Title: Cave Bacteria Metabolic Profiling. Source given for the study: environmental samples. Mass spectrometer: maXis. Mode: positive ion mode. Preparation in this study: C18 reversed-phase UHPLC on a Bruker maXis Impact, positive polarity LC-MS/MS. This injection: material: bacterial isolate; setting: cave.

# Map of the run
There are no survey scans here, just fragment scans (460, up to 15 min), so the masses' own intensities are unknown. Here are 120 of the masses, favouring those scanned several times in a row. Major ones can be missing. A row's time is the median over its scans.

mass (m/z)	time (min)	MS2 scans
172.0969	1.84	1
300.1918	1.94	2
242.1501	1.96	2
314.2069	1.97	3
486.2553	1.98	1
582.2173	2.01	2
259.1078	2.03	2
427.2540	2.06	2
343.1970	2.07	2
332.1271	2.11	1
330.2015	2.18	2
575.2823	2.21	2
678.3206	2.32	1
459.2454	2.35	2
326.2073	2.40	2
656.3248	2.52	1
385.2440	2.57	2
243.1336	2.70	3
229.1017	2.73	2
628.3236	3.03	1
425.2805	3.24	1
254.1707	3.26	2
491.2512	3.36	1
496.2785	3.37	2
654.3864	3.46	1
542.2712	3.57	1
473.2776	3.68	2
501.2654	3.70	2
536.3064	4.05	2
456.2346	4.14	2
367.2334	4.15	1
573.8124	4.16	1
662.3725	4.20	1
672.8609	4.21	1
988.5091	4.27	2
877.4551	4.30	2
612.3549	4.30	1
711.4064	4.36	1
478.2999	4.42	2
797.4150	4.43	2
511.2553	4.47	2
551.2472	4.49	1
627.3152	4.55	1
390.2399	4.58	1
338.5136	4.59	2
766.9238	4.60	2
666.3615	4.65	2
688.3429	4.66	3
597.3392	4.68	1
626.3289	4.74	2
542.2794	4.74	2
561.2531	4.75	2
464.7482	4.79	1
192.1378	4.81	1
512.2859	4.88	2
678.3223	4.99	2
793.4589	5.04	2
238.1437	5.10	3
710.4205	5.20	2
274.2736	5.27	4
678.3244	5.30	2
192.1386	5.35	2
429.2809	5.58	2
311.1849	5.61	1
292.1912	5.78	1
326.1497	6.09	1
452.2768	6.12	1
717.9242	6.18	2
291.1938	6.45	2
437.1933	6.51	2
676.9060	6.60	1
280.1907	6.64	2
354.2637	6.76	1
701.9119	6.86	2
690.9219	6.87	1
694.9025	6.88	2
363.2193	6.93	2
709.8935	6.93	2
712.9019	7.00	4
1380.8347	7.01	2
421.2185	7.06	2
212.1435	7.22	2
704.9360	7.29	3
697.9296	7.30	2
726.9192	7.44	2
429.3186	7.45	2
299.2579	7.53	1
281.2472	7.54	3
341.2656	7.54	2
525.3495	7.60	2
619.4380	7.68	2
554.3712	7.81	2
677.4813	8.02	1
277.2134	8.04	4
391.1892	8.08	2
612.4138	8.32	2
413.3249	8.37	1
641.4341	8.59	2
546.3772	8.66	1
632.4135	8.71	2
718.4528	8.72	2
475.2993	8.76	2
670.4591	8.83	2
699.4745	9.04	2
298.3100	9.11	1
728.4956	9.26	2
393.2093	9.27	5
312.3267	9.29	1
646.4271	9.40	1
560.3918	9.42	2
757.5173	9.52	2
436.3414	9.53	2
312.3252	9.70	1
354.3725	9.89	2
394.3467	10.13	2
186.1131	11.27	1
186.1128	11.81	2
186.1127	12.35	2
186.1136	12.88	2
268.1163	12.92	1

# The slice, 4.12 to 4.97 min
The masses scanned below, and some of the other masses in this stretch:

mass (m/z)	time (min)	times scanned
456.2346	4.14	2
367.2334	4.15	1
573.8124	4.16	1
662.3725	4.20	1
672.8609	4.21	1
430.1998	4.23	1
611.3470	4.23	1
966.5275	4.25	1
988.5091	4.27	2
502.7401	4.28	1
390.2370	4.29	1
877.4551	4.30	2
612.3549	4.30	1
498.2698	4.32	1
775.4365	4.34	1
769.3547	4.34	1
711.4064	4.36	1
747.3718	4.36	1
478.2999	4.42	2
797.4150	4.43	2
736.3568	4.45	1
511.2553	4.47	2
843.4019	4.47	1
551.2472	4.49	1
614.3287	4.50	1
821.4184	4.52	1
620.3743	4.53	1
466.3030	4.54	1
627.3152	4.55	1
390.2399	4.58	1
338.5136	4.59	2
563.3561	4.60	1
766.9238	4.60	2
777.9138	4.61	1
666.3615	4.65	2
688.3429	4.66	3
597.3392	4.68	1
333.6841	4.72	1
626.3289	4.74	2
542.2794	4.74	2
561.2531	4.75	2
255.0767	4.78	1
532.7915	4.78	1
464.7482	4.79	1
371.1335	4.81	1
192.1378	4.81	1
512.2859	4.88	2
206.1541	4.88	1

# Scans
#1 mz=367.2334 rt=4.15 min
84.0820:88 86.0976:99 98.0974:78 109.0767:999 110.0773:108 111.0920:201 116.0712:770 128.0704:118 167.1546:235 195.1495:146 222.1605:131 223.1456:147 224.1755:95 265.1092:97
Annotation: By mass alone: 116.0712 C5H10NO2+, 109.0767 C6H9N2+, 98.0974 C6H12N+, 86.0976 C5H12N+, 84.0820 C5H10N+. Tentative formulas, best first: C18H31N4O4+, score 0.17.

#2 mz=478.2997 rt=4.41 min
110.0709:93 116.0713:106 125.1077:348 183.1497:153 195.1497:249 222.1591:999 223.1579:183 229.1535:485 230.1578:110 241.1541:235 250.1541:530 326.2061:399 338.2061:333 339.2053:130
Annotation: C24H40N5O5+; most likely C24H39N5O5 as [M+H]+. No structure assigned. Class: Polypeptides.
Assigned peaks:
  m/z 110.0709 C5H8N3+
  m/z 116.0713 C5H10NO2+
  m/z 125.1077 C7H13N2+
  m/z 183.1497 C10H19N2O+
  m/z 195.1497 C11H19N2O+
  m/z 222.1591 C12H20N3O+
  m/z 229.1535 C11H21N2O3+
  m/z 241.1541 C12H21N2O3+
  m/z 326.2061 C16H28N3O4+
  m/z 338.2061 C17H28N3O4+

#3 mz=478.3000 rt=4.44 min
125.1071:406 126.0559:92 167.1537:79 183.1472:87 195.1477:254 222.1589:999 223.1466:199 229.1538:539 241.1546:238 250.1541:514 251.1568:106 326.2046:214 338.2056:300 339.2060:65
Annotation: C24H40N5O5+; most likely C24H39N5O5 as [M+H]+. No structure assigned. Class: Polypeptides.
Assigned peaks:
  m/z 125.1071 C7H13N2+
  m/z 126.0559 C6H8NO2+
  m/z 167.1537 C10H19N2+
  m/z 229.1538 C11H21N2O3+
  m/z 241.1546 C12H21N2O3+
  m/z 326.2046 C16H28N3O4+
  m/z 338.2056 C17H28N3O4+

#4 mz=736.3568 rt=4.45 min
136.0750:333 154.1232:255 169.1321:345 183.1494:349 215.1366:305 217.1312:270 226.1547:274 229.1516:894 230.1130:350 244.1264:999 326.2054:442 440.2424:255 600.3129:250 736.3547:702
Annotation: C38H50N5O10+; most likely C38H49N5O10 as [M+H]+. No structure assigned. This scan alone may not settle the call.
Assigned peaks:
  m/z 136.0750 C8H10NO+
  m/z 154.1232 C9H16NO+
  m/z 183.1494 C10H19N2O+
  m/z 226.1547 C11H20N3O2+
  m/z 230.1130 C9H16N3O4+
  m/z 244.1264 C5H18N5O6+
  m/z 736.3547 precursor

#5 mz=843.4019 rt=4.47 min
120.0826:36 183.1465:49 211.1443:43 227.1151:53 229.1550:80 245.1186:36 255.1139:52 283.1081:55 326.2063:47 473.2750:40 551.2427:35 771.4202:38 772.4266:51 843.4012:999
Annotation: Ion formula probably C41H56N8NaO10+. This ion alone may not settle the call.
Assigned peaks:
  m/z 120.0826 C8H10N+
  m/z 183.1465 C8H20N2NaO+
  m/z 843.4012 precursor

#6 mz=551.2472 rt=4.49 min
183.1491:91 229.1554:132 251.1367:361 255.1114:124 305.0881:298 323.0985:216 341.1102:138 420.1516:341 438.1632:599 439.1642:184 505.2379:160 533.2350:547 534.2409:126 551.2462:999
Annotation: C27H36N4NaO7+; most likely C27H36N4O7 as [M+Na]+. No structure assigned. This scan alone may not settle the call.
Assigned peaks:
  m/z 183.1491 C10H19N2O+
  m/z 420.1516 C21H23N3NaO5+
  m/z 505.2379 C26H34N4NaO5+ loss of CH2O2
  m/z 533.2350 C27H34N4NaO6+ loss of H2O
  m/z 551.2462 precursor

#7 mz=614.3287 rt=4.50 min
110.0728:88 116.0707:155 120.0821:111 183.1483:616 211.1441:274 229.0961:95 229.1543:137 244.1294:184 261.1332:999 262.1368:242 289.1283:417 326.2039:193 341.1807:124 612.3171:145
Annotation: Ion formula probably C30H44N7O7+.
Assigned peaks:
  m/z 116.0707 C5H10NO2+
  m/z 120.0821 C8H10N+
  m/z 183.1483 C10H19N2O+
  m/z 211.1441 C11H19N2O2+
  m/z 229.0961 C13H13N2O2+
  m/z 229.1543 C11H21N2O3+

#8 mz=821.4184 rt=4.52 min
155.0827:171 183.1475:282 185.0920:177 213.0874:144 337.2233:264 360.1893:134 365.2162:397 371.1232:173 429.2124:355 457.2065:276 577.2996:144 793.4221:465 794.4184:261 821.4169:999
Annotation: C41H57N8O10+; most likely C41H56N8O10 as [M+H]+. No structure assigned.
Assigned peaks:
  m/z 155.0827 C7H11N2O2+
  m/z 185.0920 C8H13N2O3+
  m/z 793.4221 C40H57N8O9+ loss of CO
  m/z 794.4184 C40H56N7O10+ loss of HCN
  m/z 821.4169 precursor

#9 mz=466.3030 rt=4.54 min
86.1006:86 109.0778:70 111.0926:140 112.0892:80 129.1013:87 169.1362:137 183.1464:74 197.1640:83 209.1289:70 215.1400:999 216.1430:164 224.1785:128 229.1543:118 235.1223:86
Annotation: By mass alone: 111.0926 C6H11N2+, 109.0778 C6H9N2+.

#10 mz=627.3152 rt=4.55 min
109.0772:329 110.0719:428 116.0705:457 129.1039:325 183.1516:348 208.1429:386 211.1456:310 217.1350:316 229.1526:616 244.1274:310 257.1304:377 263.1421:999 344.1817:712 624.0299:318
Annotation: By mass alone: 129.1039 C6H13N2O+, 116.0705 C5H10NO2+, 109.0772 C6H9N2+.

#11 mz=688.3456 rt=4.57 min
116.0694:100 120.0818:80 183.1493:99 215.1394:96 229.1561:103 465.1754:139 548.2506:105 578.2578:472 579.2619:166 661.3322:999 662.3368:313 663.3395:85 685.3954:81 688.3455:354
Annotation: Ion formula probably C34H47N7NaO7+. This ion alone may not settle the call.
Assigned peaks:
  m/z 120.0818 C8H10N+
  m/z 183.1493 C10H19N2O+
  m/z 661.3322 C33H46N6NaO7+ loss of HCN
  m/z 688.3455 precursor

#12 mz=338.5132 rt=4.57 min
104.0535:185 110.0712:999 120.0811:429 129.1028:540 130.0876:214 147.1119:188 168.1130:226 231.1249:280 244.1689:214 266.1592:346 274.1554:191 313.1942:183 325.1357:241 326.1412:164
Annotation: No annotation.

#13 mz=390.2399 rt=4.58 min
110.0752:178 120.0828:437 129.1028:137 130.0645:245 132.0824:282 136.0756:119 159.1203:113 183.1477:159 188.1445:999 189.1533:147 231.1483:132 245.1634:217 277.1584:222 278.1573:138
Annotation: Ion formula probably C21H32N3O4+. This scan alone may not settle the call.
Assigned peaks:
  m/z 120.0828 C8H10N+
  m/z 129.1028 C6H13N2O+
  m/z 130.0645 C9H8N+
  m/z 132.0824 C9H10N+
  m/z 136.0756 C8H10NO+
  m/z 183.1477 C10H19N2O+
  m/z 188.1445 C13H18N+
  m/z 231.1483 C14H19N2O+
  m/z 245.1634 C15H21N2O+
  m/z 277.1584 C20H21O+
  m/z 278.1573 C19H20NO+

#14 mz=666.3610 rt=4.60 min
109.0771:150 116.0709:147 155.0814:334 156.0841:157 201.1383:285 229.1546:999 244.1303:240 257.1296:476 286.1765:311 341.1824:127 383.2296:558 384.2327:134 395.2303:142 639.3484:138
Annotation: C34H48N7O7+; most likely C34H47N7O7 as [M+H]+. No structure assigned.
Assigned peaks:
  m/z 109.0771 C6H9N2+
  m/z 116.0709 C5H10NO2+
  m/z 155.0814 C7H11N2O2+
  m/z 201.1383 C13H17N2+
  m/z 229.1546 C11H21N2O3+
  m/z 257.1296 C15H17N2O2+
  m/z 639.3484 C33H47N6O7+ loss of HCN

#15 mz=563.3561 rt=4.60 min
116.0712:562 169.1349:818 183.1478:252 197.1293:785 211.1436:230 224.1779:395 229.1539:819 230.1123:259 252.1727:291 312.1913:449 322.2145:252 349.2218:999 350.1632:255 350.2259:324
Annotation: By mass alone: 116.0712 C5H10NO2+.

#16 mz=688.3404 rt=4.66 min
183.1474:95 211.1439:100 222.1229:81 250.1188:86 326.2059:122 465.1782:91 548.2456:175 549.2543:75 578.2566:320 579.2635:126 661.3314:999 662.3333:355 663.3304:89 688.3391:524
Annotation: Comes out with scan 14, and together they fit one molecule, C34H47N7O7, as [M+H]+ there and [M+Na]+ here. The ion is then C34H47N7NaO7+.
Assigned peaks:
  m/z 661.3314 C33H46N6NaO7+ loss of HCN
  m/z 688.3391 precursor

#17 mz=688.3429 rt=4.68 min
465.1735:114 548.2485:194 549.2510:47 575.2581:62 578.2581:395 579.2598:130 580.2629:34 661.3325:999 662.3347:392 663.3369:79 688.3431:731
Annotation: Elutes with scan 14, and together they fit one molecule, C34H47N7O7, as [M+H]+ there and [M+Na]+ here. The ion is then C34H47N7NaO7+.
Assigned peaks:
  m/z 661.3325 C33H46N6NaO7+ loss of HCN
  m/z 688.3431 precursor

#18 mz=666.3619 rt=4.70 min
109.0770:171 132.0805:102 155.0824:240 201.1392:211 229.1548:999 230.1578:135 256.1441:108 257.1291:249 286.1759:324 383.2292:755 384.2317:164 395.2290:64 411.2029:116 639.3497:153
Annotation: C34H48N7O7+; most likely C34H47N7O7 as [M+H]+. No structure assigned.
Assigned peaks:
  m/z 109.0770 C6H9N2+
  m/z 132.0805 C9H10N+
  m/z 155.0824 C7H11N2O2+
  m/z 201.1392 C13H17N2+
  m/z 229.1548 C11H21N2O3+
  m/z 256.1441 C15H18N3O+
  m/z 257.1291 C15H17N2O2+
  m/z 639.3497 C33H47N6O7+ loss of HCN

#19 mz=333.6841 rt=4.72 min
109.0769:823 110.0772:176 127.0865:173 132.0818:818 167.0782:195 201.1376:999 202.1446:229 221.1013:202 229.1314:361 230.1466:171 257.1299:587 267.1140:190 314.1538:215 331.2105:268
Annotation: By mass alone: 109.0769 C6H9N2+.

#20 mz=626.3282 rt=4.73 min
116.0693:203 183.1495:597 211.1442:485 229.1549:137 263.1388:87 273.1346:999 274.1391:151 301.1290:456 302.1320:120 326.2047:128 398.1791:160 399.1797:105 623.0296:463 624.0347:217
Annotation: C31H44N7O7+; most likely C31H43N7O7 as [M+H]+. No structure assigned.
Assigned peaks:
  m/z 183.1495 C10H19N2O+
  m/z 211.1442 C11H19N2O2+
  m/z 229.1549 C11H21N2O3+
  m/z 263.1388 C14H19N2O3+

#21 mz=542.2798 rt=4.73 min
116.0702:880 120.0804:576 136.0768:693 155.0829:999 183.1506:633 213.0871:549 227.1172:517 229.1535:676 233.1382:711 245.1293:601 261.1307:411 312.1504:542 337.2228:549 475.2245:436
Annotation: By mass alone: 116.0702 C5H10NO2+.

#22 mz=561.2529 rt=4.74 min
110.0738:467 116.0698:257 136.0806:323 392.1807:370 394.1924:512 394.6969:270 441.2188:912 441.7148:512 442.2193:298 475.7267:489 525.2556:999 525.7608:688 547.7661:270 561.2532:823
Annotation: By mass alone: 116.0698 C5H10NO2+.

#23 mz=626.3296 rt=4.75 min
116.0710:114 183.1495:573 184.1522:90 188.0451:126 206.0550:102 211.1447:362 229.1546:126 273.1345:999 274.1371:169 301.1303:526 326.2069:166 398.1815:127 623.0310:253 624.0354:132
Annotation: C31H44N7O7+; most likely C31H43N7O7 as [M+H]+. No structure assigned.
Assigned peaks:
  m/z 116.0710 C5H10NO2+
  m/z 183.1495 C10H19N2O+
  m/z 188.0451 C9H6N3O2+
  m/z 206.0550 C9H8N3O3+
  m/z 211.1447 C11H19N2O2+
  m/z 229.1546 C11H21N2O3+

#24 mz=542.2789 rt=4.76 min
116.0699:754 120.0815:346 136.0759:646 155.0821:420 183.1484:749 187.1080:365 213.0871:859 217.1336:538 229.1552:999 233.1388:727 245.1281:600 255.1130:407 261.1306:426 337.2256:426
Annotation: By mass alone: 116.0699 C5H10NO2+.

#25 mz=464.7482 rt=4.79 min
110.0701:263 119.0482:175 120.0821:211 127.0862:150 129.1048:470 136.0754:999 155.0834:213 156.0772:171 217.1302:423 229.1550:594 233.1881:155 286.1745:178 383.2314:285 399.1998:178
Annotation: Unassigned.

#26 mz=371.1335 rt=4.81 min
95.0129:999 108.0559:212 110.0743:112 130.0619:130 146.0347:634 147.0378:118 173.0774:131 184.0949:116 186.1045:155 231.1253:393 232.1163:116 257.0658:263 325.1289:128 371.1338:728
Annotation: Precursor loses CH2O2 to 325.1289.

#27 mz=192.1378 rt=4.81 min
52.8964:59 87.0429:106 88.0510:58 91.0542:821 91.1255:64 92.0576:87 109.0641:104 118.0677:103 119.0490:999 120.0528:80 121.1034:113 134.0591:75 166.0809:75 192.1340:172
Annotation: Composition C12H18NO+; not identified further. This scan alone may not settle the call.
Assigned peaks:
  m/z 91.0542 C7H7+
  m/z 109.0641 C7H9O+ loss of C5H9N
  m/z 119.0490 C8H7O+ loss of C4H11N
  m/z 134.0591 C8H8NO+ loss of C4H10

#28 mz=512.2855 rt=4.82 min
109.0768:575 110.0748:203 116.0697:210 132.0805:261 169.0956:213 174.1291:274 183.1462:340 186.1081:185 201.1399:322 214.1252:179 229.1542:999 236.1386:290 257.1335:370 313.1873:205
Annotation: Ion formula probably C27H38N5O5+. This scan alone may not settle the call.
Assigned peaks:
  m/z 109.0768 C6H9N2+
  m/z 116.0697 C5H10NO2+
  m/z 132.0805 C9H10N+
  m/z 174.1291 C12H16N+
  m/z 201.1399 C13H17N2+
  m/z 214.1252 C14H16NO+
  m/z 229.1542 C11H21N2O3+
  m/z 236.1386 C12H18N3O2+
  m/z 257.1335 C20H17+
  m/z 313.1873 C14H25N4O4+

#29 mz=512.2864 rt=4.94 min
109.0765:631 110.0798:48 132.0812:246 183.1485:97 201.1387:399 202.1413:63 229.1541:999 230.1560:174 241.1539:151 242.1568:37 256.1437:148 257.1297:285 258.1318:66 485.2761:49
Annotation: C27H38N5O5+; most likely C27H37N5O5 as [M+H]+. No structure assigned.
Assigned peaks:
  m/z 109.0765 C6H9N2+
  m/z 132.0812 C9H10N+
  m/z 183.1485 C10H19N2O+
  m/z 201.1387 C13H17N2+
  m/z 229.1541 C11H21N2O3+
  m/z 241.1539 C12H21N2O3+
  m/z 256.1437 C15H18N3O+
  m/z 485.2761 C26H37N4O5+ loss of HCN

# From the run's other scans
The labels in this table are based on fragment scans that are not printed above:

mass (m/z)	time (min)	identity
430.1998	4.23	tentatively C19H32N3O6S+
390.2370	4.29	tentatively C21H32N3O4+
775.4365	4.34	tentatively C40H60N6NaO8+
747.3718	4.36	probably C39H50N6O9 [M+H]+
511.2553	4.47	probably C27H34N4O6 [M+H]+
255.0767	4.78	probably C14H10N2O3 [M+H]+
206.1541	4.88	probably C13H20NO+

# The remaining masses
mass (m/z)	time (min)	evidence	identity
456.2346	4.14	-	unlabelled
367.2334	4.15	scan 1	unlabelled
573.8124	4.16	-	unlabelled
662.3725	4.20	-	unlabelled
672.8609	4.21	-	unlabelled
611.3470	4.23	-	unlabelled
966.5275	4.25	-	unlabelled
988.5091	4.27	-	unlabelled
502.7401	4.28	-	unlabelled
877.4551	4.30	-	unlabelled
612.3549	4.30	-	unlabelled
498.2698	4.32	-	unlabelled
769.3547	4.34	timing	probably [M+Na]+ of the molecule that gives 747.3718 (C39H50N6O9)
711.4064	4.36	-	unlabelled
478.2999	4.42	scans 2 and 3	probably C24H39N5O5 [M+H]+
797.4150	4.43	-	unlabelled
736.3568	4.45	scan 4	probably C38H49N5O10 [M+H]+
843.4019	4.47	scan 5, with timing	probably [M+Na]+ of the molecule that gives 821.4184 (C41H56N8O10)
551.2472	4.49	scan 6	probably C27H36N4O7 [M+Na]+
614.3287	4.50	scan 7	tentatively C30H44N7O7+
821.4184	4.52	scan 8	probably C41H56N8O10 [M+H]+
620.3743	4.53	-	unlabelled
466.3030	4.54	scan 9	unlabelled
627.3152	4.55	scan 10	unlabelled
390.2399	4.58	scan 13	tentatively C21H32N3O4+
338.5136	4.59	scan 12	unlabelled
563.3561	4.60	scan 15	unlabelled
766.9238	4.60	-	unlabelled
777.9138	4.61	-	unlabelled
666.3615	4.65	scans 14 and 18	probably C34H47N7O7 [M+H]+
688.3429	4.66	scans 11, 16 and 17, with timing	probably [M+Na]+ of the molecule that gives 666.3615 (C34H47N7O7)
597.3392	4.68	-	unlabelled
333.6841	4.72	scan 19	unlabelled
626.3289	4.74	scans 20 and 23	probably C31H43N7O7 [M+H]+
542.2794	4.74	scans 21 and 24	unlabelled
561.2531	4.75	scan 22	unlabelled
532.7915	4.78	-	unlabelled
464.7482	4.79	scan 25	unlabelled
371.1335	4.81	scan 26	unlabelled
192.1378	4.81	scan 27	probably C12H18NO+
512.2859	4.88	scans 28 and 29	probably C27H37N5O5 [M+H]+

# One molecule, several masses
- At 4.36 min, 2 masses probably come from one molecule, C39H50N6O9: 747.3718 [M+H]+ and 769.3547 [M+Na]+.
- At 4.52 min, 2 masses probably come from one molecule, C41H56N8O10: 821.4184 [M+H]+ and 843.4019 [M+Na]+.
- At 4.65 min, 2 masses probably come from one molecule, C34H47N7O7: 666.3615 [M+H]+ and 688.3429 [M+Na]+.